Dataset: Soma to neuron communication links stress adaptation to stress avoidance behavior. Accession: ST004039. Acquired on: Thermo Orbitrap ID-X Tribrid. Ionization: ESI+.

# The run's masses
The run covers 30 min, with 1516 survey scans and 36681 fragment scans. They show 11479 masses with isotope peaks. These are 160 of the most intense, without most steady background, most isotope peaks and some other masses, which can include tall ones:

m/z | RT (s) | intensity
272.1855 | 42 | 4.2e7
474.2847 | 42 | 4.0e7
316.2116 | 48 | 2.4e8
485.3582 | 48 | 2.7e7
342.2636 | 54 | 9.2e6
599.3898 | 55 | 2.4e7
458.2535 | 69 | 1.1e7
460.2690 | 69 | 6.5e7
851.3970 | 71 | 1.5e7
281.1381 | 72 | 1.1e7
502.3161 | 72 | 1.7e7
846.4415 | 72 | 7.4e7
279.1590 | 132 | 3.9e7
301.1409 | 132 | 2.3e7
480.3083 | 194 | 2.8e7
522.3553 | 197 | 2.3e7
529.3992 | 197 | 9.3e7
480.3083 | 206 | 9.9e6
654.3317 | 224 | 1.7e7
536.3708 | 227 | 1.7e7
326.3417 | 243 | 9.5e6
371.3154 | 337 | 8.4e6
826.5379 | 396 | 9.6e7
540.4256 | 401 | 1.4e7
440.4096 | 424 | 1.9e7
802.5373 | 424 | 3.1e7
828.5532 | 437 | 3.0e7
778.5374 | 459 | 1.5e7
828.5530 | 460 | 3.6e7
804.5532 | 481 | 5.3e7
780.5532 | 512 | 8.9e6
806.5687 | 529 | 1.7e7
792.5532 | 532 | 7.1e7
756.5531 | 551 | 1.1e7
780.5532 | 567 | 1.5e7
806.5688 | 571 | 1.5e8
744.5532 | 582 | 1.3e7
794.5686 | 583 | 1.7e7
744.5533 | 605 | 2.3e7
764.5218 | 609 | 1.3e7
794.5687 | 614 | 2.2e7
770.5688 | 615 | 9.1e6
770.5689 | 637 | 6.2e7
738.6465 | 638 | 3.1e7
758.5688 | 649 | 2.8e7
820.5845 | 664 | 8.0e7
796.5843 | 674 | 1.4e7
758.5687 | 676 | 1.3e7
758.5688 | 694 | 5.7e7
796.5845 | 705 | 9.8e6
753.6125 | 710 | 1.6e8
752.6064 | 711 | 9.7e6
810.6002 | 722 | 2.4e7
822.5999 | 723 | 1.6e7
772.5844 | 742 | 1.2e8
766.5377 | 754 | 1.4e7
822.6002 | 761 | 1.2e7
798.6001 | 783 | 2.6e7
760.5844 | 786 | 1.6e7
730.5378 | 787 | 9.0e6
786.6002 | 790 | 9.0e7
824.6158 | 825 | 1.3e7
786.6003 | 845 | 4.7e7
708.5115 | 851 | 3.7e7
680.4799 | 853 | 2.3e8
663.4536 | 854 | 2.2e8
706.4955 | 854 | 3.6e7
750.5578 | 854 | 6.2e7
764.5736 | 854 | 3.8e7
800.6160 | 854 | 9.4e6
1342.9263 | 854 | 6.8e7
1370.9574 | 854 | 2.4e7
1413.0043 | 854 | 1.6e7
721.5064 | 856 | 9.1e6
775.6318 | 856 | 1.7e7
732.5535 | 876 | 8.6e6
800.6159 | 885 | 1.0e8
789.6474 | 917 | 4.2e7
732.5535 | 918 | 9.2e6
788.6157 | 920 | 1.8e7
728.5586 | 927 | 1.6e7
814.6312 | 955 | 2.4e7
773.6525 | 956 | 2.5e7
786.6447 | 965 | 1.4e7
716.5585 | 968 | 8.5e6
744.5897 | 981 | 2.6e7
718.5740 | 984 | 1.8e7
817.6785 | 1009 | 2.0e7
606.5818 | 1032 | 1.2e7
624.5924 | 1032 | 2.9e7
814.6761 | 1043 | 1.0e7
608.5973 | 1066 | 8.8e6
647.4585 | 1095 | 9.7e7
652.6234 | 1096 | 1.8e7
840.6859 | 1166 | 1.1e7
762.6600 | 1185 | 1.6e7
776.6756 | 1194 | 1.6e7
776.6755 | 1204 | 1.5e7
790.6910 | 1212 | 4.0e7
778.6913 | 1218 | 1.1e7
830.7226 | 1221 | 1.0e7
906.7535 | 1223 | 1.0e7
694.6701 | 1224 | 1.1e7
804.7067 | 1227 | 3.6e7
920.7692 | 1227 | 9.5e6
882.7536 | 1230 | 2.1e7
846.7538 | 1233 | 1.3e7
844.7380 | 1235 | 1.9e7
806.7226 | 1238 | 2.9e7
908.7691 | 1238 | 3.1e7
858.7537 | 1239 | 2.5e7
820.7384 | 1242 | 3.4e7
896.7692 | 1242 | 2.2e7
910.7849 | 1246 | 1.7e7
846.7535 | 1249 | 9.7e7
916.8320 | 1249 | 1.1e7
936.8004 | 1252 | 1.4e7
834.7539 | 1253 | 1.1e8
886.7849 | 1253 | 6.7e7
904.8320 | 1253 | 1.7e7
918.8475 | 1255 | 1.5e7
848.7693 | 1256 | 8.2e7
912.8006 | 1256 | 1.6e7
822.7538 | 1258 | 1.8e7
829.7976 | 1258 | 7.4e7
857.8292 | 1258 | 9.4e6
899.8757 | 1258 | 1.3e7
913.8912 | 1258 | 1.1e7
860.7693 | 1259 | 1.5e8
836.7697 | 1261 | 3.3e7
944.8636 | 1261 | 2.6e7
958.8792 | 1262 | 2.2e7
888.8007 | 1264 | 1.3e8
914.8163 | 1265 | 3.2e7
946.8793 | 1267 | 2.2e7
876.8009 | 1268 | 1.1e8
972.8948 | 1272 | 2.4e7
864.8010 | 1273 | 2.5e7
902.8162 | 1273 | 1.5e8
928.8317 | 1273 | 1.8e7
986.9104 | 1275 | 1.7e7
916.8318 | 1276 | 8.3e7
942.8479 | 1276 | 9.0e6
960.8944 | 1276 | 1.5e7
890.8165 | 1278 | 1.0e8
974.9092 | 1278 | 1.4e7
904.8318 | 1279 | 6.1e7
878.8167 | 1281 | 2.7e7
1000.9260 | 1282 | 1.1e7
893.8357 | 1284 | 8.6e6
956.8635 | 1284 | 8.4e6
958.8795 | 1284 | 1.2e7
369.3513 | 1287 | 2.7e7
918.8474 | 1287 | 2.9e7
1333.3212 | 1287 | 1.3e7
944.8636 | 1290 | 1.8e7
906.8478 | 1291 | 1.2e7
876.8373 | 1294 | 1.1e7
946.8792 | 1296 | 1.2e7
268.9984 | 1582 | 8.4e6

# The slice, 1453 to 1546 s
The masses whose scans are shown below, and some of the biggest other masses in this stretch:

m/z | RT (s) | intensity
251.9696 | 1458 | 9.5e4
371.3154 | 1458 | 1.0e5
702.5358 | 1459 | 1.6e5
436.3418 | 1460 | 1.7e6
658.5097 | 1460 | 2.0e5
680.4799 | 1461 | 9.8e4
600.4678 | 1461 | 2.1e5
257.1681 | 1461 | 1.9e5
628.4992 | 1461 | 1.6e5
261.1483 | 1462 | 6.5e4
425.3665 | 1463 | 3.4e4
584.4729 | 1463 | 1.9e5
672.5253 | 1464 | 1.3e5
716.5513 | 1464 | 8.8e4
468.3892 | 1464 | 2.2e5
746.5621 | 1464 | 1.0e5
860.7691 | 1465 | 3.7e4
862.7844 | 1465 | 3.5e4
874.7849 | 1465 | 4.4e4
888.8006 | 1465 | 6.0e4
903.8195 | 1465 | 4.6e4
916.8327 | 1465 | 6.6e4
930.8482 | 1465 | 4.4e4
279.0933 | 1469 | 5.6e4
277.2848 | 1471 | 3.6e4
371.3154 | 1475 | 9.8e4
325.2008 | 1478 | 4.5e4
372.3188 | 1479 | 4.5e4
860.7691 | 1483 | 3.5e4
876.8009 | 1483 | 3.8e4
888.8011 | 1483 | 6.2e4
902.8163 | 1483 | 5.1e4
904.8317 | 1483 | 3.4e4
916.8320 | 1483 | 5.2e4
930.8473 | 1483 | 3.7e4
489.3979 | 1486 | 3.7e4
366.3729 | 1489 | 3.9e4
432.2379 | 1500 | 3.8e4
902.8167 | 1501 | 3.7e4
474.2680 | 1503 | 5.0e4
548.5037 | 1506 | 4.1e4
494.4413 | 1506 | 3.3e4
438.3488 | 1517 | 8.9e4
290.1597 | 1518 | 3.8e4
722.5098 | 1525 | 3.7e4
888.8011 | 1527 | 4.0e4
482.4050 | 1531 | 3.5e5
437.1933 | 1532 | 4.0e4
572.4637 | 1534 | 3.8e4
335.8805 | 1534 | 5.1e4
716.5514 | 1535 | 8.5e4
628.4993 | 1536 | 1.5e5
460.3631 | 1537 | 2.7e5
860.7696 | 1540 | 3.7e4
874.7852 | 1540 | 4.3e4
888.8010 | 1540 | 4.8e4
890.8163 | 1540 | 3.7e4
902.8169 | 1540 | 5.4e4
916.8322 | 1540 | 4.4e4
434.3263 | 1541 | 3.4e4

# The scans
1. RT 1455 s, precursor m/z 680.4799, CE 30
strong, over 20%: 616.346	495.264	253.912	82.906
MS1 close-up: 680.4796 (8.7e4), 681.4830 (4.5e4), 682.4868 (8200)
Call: Ion formula probably C42H67NO4P+. This scan alone may not settle the call. Much of the strong signal is not assigned to this ion.

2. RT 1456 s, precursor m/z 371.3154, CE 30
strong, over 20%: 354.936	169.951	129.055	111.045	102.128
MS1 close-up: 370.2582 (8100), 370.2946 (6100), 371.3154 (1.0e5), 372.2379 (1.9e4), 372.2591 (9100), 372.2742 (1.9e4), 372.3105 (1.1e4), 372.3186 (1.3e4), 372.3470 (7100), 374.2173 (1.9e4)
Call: Ion formula probably C22H43O4+.
Peaks:
- 111.045 = C6H7O2+
- 129.055 = C6H9O3+

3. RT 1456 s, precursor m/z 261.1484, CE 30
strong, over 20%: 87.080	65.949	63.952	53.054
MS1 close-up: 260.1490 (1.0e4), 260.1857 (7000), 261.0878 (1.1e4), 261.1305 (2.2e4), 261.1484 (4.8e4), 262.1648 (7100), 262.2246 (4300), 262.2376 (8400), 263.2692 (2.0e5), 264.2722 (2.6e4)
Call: The ion is C16H21O3+. This ion alone may not settle the call.

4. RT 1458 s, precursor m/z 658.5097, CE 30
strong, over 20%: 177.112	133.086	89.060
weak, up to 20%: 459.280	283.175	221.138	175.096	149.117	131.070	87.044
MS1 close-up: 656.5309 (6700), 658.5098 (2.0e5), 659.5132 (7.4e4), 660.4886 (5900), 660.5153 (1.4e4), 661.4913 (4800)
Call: C33H72NO11+; most likely C33H68O11 as [M+NH4]+. No structure assigned.
Candidates for C33H68O11 [M+NH4]+, with the chance of each:
- C13-Alcohol-10-ethoxylate, CCCCCCCCCCCCCOCCOCCOCCOCCOCCOCCOCCOCCOCCOCCO (0.23)
- CCCCCCCCCCCC(C)OCCOCCOCCOCCOCCOCCOCCOCCOCCOCCO (0.20)
- CC(C)CCCCCCCCCCOCCOCCOCCOCCOCCOCCOCCOCCOCCOCCO (0.05)
- not listed (0.52)
Peaks:
- 87.044 = C4H7O2+
- 89.060 = C4H9O2+
- 131.070 = C6H11O3+
- 133.086 = C6H13O3+
- 177.112 = C8H17O4+
- 221.138 = C10H21O5+
- 459.280 = C20H43O11+

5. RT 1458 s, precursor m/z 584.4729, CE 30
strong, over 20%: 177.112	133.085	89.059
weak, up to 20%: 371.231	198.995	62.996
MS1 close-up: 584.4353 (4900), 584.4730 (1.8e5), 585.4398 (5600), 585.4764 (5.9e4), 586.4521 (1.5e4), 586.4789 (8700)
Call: [M+NH4]+ of C30H62O9; a weak lead is CCCCCCCCCCCCCCOCCOCCOCCOCCOCCOCCOCCOCCO or something close to it.
Peaks:
- 89.059 = C4H9O2+
- 133.085 = C6H13O3+
- 177.112 = C8H17O4+

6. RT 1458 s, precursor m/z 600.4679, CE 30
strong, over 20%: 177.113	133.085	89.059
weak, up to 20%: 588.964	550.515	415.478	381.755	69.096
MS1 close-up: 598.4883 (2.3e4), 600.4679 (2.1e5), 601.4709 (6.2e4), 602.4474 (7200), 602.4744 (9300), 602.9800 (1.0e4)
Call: [M+NH4]+ of C30H62O10; probably Polidocanol, CCCCCCCCCCCCOCCOCCOCCOCCOCCOCCOCCOCCOCCO or a near isomer. This scan alone may not settle the call.
Peaks:
- 89.059 = C4H9O2+
- 133.085 = C6H13O3+

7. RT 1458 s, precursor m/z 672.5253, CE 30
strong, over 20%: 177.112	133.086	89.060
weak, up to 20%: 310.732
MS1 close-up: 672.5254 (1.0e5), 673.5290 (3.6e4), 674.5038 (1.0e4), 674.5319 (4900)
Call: [M+NH4]+ of C34H70O11; a weak lead is CCCCCCCCCCCCCCOCCOCCOCCOCCOCCOCCOCCOCCOCCOCCO or something close to it.
Peaks:
- 89.060 = C4H9O2+
- 133.086 = C6H13O3+
- 177.112 = C8H17O4+

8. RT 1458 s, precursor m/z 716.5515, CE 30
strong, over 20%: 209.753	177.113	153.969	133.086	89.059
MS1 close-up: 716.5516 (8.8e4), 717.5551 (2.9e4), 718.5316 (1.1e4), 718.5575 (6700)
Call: C36H78NO12+; most likely C36H74O12 as [M+NH4]+. No structure assigned.
Peaks:
- 89.059 = C4H9O2+
- 133.086 = C6H13O3+
- 177.113 = C8H17O4+

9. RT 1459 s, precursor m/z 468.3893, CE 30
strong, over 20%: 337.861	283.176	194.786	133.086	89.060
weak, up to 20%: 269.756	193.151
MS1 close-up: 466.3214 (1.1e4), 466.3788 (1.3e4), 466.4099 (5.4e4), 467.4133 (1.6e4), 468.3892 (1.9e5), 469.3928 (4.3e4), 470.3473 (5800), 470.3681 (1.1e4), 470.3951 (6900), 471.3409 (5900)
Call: Ion formula probably C24H54NO7+. This scan alone may not settle the call.
Candidates for C24H50O7 [M+NH4]+, with the chance of each:
- Hexaethylene glycol monododecyl ether, CCCCCCCCCCCCOCCOCCOCCOCCOCCOCCO (0.21)
- not listed (0.79)

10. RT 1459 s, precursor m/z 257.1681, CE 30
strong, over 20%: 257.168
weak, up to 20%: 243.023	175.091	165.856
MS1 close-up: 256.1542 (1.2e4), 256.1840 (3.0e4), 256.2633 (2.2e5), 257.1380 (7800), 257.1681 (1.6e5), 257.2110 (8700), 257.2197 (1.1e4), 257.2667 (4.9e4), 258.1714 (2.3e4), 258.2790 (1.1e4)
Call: Ion formula probably C13H25N2OS+. This scan alone may not settle the call.

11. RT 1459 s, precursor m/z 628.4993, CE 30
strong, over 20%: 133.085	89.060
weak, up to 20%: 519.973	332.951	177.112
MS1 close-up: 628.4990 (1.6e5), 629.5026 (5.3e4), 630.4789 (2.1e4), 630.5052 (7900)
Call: C32H70NO10+; most likely C32H66O10 as [M+NH4]+. No structure assigned. Class: Organooxygen compounds.
Candidates for C32H66O10 [M+NH4]+, with the chance of each:
- CCCCCCCCCCCCCCOCCOCCOCCOCCOCCOCCOCCOCCOCCO (0.26)
- CCCCCCCCOCCOCCOCCOCCOCCOCCOCCOCCOCCOCCCCCC (0.07)
- CCCCCCCOCCOCCOCCOCCOCCOCCOCCOCCOCCOCCCCCCC (0.06)
- not listed (0.61)
Peaks:
- 89.060 = C4H9O2+
- 133.085 = C6H13O3+
- 177.112 = C8H17O4+

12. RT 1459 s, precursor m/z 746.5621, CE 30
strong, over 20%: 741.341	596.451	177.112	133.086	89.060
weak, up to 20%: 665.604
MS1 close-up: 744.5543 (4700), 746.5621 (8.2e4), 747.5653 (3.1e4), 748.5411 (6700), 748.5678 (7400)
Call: C37H80NO13+; most likely C37H76O13 as [M+NH4]+. No structure assigned.
Candidates for C37H76O13 [M+NH4]+, with the chance of each:
- CCCCCCCCCCCCCOCCOCCOCCOCCOCCOCCOCCOCCOCCOCCOCCOCCO (0.46)
- CC(C)CCCCCCCCCCOCCOCCOCCOCCOCCOCCOCCOCCOCCOCCOCCOCCO (0.04)
- not listed (0.50)
Peaks:
- 89.060 = C4H9O2+
- 133.086 = C6H13O3+
- 177.112 = C8H17O4+

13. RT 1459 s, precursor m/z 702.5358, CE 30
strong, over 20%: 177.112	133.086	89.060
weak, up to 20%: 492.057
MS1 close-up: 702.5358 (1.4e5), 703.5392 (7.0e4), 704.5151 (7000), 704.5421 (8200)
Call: C35H76NO12+; most likely C35H72O12 as [M+NH4]+. No structure assigned. Class: Organooxygen compounds.
Candidates for C35H72O12 [M+NH4]+, with the chance of each:
- CCCCCCCCCCCCCOCCOCCOCCOCCOCCOCCOCCOCCOCCOCCOCCO (0.49)
- CC(C)CCCCCCCCCCOCCOCCOCCOCCOCCOCCOCCOCCOCCOCCOCCO (0.03)
- not listed (0.48)
Peaks:
- 89.060 = C4H9O2+
- 133.086 = C6H13O3+
- 177.112 = C8H17O4+

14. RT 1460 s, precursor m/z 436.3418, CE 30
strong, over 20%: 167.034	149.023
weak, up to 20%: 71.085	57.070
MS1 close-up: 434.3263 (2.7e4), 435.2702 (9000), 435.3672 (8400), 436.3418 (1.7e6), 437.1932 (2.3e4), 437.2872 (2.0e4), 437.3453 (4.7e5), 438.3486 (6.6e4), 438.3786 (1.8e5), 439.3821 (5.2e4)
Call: C26H46NO4+; most likely C26H42O4 as [M+NH4]+. No structure assigned.
Candidates for C26H42O4 [M+NH4]+, with the chance of each:
- Dinonyl phthalate, CCCCCCCCCOC(=O)c1ccccc1C(=O)OCCCCCCCCC (0.11)
- Octyl decyl phthalate, CCCCCCCCCCOC(=O)c1ccccc1C(=O)OCCCCCCCC (0.05)
- 1-O-heptyl 2-O-undecyl benzene-1,2-dicarboxylate, CCCCCCCCCCCOC(=O)c1ccccc1C(=O)OCCCCCCC (0.04)
- bis(2-ethylheptyl) benzene-1,2-dicarboxylate, CCCCCC(CC)COC(=O)c1ccccc1C(=O)OCC(CC)CCCCC (0.03)
- not listed (0.77)
Peaks:
- 57.070 = C4H9+
- 71.085 = C5H11+
- 149.023 = C8H5O3+
- 167.034 = C8H7O4+

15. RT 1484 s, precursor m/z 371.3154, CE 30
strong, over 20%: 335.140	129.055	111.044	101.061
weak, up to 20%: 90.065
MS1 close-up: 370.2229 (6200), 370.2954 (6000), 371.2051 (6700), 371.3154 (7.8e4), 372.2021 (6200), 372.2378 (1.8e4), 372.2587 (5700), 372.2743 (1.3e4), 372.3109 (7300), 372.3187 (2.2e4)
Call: The ion is C22H43O4+.
Peaks:
- 101.061 = C5H9O2+
- 111.044 = C6H7O2+
- 129.055 = C6H9O3+

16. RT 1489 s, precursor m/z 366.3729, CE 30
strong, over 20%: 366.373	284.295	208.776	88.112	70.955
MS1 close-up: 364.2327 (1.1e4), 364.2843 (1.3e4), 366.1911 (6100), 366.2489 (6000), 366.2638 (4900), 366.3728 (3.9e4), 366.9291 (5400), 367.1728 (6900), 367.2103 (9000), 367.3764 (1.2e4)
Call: The ion is C24H48NO+.
Peaks:
- 88.112 = C5H14N+
- 284.295 = C18H38NO+
- 366.373 = C24H48NO+ (precursor)

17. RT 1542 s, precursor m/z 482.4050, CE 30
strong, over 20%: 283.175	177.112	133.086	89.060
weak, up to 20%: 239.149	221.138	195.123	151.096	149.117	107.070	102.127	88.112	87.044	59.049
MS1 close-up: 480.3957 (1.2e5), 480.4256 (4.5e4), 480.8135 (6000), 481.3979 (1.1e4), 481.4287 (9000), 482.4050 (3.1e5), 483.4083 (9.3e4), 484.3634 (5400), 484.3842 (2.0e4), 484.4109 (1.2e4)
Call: C25H56NO7+; most likely C25H52O7 as [M+NH4]+. No structure assigned.
Candidates for C25H52O7 [M+NH4]+, with the chance of each:
- CCCCCCCCCCCCCOCCOCCOCCOCCOCCOCCO (0.27)
- CCCCCCCCCCCC(C)OCCOCCOCCOCCOCCOCCO (in silico) (0.08)
- not listed (0.65)
Peaks:
- 195.123 = C8H19O5+
- 239.149 = C10H23O6+
- 283.175 = C12H27O7+

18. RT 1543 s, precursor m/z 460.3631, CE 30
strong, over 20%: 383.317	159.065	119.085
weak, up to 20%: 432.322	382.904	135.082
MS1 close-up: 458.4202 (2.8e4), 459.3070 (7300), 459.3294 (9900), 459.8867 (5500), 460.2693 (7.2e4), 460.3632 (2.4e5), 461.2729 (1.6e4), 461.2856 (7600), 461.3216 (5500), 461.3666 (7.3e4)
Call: Ion formula probably C25H50NO6+.
Peaks:
- 119.085 = C9H11+
- 159.065 = C7H11O4+

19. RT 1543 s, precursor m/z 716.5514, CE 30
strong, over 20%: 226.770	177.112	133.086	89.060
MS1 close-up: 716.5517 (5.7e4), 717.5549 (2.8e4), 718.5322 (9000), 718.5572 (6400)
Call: C36H78NO12+; most likely C36H74O12 as [M+NH4]+. No structure assigned.
Candidates for C36H74O12 [M+NH4]+, with the chance of each:
- CCCCCCCCCCCCCCOCCOCCOCCOCCOCCOCCOCCOCCOCCOCCOCCO (0.05)
- CCCCCCCOCCOCCOCCOCCOCCOCCOCCOCCOCCOCCOCCOCCCCCCC (0.03)
- CCCCCCCCOCCOCCOCCOCCOCCOCCOCCOCCOCCOCCOCCOCCCCCC (0.03)
- not listed (0.89)
Peaks:
- 89.060 = C4H9O2+
- 133.086 = C6H13O3+
- 177.112 = C8H17O4+

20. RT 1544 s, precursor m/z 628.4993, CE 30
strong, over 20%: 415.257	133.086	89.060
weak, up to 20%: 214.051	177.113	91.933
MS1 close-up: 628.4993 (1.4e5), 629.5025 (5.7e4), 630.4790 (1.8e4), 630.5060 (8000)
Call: [M+NH4]+ of C32H66O10; a weak lead is CCCCCCCCCCCCCCOCCOCCOCCOCCOCCOCCOCCOCCOCCO or something close to it.
Peaks:
- 89.060 = C4H9O2+
- 133.086 = C6H13O3+

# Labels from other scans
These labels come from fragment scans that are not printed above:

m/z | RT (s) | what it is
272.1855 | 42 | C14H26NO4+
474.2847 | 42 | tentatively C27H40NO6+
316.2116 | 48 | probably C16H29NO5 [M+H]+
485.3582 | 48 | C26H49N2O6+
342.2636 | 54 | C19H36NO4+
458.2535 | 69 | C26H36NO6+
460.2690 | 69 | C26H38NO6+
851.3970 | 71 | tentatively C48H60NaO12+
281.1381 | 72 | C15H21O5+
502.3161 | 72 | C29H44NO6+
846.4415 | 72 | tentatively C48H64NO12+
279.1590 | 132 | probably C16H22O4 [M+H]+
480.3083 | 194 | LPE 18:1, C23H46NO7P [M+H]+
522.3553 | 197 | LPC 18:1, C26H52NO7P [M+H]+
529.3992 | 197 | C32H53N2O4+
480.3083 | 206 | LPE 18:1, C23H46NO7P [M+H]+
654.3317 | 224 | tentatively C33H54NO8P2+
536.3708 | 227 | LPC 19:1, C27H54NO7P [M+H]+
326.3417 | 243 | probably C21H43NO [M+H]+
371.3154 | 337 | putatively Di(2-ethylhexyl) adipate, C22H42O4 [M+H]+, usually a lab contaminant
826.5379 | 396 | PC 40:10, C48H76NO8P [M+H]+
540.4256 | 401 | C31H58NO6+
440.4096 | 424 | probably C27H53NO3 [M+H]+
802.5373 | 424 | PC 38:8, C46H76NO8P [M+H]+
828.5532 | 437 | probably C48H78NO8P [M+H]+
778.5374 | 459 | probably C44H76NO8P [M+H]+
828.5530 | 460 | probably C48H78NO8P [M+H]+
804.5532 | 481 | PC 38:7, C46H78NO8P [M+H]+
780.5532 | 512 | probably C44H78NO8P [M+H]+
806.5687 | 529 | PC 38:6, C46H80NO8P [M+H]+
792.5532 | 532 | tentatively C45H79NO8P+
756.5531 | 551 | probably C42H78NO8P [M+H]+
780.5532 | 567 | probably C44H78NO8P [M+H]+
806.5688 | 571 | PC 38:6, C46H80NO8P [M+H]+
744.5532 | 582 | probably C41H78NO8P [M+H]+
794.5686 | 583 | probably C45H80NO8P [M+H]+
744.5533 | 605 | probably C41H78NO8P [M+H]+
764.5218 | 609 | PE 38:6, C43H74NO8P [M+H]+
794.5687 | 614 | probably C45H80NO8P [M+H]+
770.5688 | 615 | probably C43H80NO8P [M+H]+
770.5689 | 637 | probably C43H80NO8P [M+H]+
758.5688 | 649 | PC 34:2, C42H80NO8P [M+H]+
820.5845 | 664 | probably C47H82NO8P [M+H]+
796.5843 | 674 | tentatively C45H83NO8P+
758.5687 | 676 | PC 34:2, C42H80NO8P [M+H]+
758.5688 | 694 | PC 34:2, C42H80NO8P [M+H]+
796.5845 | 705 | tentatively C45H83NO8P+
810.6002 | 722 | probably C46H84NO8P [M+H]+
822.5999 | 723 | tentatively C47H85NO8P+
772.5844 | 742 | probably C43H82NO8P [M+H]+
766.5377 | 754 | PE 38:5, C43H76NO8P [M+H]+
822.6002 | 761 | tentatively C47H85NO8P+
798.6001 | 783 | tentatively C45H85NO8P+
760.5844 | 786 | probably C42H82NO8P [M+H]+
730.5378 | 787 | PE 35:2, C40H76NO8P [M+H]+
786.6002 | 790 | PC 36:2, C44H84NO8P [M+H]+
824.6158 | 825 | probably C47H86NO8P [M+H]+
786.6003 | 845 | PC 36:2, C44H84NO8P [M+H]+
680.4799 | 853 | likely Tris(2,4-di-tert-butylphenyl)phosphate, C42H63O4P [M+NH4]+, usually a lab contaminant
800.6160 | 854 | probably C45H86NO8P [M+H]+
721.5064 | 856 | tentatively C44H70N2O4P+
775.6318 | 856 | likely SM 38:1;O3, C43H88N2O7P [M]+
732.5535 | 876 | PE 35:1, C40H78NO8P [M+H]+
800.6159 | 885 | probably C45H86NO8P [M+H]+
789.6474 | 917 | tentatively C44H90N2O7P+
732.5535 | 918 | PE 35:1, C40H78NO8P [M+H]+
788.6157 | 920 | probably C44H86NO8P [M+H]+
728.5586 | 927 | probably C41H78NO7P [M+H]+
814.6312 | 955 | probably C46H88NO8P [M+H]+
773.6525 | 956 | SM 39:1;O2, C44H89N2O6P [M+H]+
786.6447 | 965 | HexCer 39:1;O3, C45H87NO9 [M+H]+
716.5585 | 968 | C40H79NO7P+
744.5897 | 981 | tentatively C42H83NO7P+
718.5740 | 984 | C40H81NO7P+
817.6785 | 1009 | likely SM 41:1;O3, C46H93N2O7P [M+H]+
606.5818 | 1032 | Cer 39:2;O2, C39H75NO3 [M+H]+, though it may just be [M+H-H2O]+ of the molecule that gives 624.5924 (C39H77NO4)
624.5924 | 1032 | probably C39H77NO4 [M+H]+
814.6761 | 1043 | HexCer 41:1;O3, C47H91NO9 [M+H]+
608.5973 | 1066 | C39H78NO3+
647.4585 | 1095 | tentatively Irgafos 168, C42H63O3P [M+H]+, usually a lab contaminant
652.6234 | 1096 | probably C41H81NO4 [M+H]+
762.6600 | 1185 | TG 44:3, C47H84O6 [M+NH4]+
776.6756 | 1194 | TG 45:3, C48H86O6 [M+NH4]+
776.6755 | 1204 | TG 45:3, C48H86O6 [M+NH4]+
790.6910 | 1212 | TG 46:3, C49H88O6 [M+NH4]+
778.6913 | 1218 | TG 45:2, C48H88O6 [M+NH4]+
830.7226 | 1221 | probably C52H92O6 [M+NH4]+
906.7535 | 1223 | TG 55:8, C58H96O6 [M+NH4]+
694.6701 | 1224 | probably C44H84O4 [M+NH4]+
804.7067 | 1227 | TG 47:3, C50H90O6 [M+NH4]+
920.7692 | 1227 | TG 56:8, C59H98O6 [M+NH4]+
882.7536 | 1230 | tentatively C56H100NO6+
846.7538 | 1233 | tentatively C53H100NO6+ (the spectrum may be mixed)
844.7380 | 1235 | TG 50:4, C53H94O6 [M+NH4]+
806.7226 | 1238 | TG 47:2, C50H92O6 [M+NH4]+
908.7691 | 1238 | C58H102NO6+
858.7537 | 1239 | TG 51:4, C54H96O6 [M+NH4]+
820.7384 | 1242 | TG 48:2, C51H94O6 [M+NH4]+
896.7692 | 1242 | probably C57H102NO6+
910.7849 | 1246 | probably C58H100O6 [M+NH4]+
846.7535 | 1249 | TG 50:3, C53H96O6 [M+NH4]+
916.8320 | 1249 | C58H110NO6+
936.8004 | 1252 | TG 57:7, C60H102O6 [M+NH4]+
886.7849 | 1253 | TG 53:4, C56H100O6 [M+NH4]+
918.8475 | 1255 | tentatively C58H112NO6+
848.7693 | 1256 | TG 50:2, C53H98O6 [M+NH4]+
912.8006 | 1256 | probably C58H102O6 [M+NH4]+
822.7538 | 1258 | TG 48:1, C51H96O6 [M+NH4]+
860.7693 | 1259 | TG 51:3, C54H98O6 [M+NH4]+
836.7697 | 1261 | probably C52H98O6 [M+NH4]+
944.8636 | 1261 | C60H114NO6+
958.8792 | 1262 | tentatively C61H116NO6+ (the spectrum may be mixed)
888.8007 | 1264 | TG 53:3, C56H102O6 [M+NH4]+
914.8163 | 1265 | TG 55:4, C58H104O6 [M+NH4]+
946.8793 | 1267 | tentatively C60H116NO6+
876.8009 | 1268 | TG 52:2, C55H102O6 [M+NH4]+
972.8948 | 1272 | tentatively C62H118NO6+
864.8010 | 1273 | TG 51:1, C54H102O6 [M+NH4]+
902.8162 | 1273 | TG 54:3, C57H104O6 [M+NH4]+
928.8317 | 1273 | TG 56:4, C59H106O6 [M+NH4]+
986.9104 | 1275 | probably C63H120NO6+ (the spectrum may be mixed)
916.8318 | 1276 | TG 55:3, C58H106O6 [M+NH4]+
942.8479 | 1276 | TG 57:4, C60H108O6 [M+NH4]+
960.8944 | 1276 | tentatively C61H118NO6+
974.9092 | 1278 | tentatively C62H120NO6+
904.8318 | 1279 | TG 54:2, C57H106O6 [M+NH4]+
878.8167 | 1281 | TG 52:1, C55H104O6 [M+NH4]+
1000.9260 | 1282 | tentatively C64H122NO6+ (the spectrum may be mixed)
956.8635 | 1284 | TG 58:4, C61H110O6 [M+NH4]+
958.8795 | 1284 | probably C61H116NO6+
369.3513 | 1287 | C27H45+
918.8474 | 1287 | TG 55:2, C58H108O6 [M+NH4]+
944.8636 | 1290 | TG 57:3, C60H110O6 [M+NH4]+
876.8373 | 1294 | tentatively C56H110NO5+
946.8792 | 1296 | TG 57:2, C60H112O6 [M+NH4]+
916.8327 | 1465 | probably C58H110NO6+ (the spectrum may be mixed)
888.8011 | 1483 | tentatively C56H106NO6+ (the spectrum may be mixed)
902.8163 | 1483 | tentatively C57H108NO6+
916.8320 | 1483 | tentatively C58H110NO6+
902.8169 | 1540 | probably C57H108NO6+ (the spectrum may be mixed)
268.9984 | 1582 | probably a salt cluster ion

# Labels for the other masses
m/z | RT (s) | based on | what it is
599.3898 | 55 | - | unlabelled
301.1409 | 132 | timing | probably [M+Na]+ of the molecule that gives 279.1590 (C16H22O4)
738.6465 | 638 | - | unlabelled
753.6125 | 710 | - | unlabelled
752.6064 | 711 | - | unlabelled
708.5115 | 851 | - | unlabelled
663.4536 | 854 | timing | probably [M+H]+ of the molecule that gives 680.4799 (likely Tris(2,4-di-tert-butylphenyl)phosphate), usually a lab contaminant
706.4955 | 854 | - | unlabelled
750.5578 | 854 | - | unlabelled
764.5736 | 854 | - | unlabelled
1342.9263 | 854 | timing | probably [2M+NH4]+ of the molecule that gives 680.4799 (likely Tris(2,4-di-tert-butylphenyl)phosphate), usually a lab contaminant
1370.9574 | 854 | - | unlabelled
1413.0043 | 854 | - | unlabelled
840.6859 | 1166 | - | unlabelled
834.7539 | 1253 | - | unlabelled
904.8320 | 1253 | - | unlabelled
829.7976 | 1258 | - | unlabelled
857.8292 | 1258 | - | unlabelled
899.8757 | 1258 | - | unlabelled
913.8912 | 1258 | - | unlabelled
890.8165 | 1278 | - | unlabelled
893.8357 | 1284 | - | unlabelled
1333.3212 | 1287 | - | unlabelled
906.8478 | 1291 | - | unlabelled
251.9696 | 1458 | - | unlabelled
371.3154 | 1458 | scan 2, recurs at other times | tentatively C22H43O4+ (perhaps background, or a peak's tail)
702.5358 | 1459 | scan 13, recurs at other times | probably C35H72O12 [M+NH4]+ (perhaps background, or a peak's tail)
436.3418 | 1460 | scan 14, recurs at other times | probably C26H42O4 [M+NH4]+ (perhaps background, or a peak's tail)
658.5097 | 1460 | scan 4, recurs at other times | probably C33H68O11 [M+NH4]+ (perhaps background, or a peak's tail)
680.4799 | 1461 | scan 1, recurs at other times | tentatively C42H67NO4P+ (the spectrum may be mixed) (perhaps background, or a peak's tail)
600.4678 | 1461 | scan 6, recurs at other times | likely Polidocanol or an isomer, C30H62O10 [M+NH4]+, usually a lab contaminant (perhaps background, or a peak's tail)
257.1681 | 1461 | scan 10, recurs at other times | tentatively C13H25N2OS+ (perhaps background, or a peak's tail)
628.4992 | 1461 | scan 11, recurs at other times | probably C32H66O10 [M+NH4]+ (perhaps background, or a peak's tail)
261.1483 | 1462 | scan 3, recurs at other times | probably C16H21O3+ (perhaps background, or a peak's tail)
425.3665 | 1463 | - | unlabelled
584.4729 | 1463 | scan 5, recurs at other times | tentatively CCCCCCCCCCCCCCOCCOCCOCCOCCOCCOCCOCCOCCO or an isomer, C30H62O9 [M+NH4]+, usually a lab contaminant (perhaps background, or a peak's tail)
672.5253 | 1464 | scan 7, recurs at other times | tentatively CCCCCCCCCCCCCCOCCOCCOCCOCCOCCOCCOCCOCCOCCOCCO or an isomer, C34H70O11 [M+NH4]+, usually a lab contaminant (perhaps background, or a peak's tail)
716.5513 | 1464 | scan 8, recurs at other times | probably C36H74O12 [M+NH4]+ (perhaps background, or a peak's tail)
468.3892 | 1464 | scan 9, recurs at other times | tentatively C24H54NO7+ (perhaps background, or a peak's tail)
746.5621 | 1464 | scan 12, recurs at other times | probably C37H76O13 [M+NH4]+ (perhaps background, or a peak's tail)
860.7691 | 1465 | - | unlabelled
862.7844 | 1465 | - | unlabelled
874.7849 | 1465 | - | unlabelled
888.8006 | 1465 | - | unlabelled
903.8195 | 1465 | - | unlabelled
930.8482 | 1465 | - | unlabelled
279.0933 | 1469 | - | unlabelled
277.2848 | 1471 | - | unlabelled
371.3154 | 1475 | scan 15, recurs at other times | C22H43O4+ (perhaps background, or a peak's tail)
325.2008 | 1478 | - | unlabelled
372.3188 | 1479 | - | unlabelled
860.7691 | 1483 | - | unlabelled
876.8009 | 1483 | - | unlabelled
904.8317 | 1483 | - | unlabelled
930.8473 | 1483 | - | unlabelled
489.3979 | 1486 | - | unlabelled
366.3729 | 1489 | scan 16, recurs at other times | C24H48NO+ (perhaps background, or a peak's tail)
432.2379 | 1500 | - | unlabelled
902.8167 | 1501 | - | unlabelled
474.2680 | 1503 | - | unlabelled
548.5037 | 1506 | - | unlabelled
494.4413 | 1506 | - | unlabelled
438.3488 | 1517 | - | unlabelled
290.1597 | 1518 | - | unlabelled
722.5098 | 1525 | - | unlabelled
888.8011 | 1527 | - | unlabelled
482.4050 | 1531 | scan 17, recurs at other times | probably C25H52O7 [M+NH4]+ (perhaps background, or a peak's tail)
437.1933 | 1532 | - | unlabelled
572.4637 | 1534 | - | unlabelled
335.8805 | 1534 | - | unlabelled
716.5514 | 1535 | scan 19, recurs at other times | probably C36H74O12 [M+NH4]+ (perhaps background, or a peak's tail)
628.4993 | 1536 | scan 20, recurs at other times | tentatively CCCCCCCCCCCCCCOCCOCCOCCOCCOCCOCCOCCOCCOCCO or an isomer, C32H66O10 [M+NH4]+, usually a lab contaminant (perhaps background, or a peak's tail)
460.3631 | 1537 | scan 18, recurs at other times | tentatively C25H50NO6+ (perhaps background, or a peak's tail)
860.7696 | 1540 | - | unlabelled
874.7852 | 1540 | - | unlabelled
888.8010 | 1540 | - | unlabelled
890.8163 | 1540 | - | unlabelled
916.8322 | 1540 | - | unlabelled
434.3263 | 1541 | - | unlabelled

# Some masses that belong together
- At 132 s, 2 masses probably come from one molecule, C16H22O4: 279.1590 [M+H]+ and 301.1409 [M+Na]+.
- At 853 s, 3 masses probably come from one molecule, likely Tris(2,4-di-tert-butylphenyl)phosphate (C42H63O4P), usually a lab contaminant: 680.4799 [M+NH4]+, 663.4536 [M+H]+ and 1342.9263 [2M+NH4]+.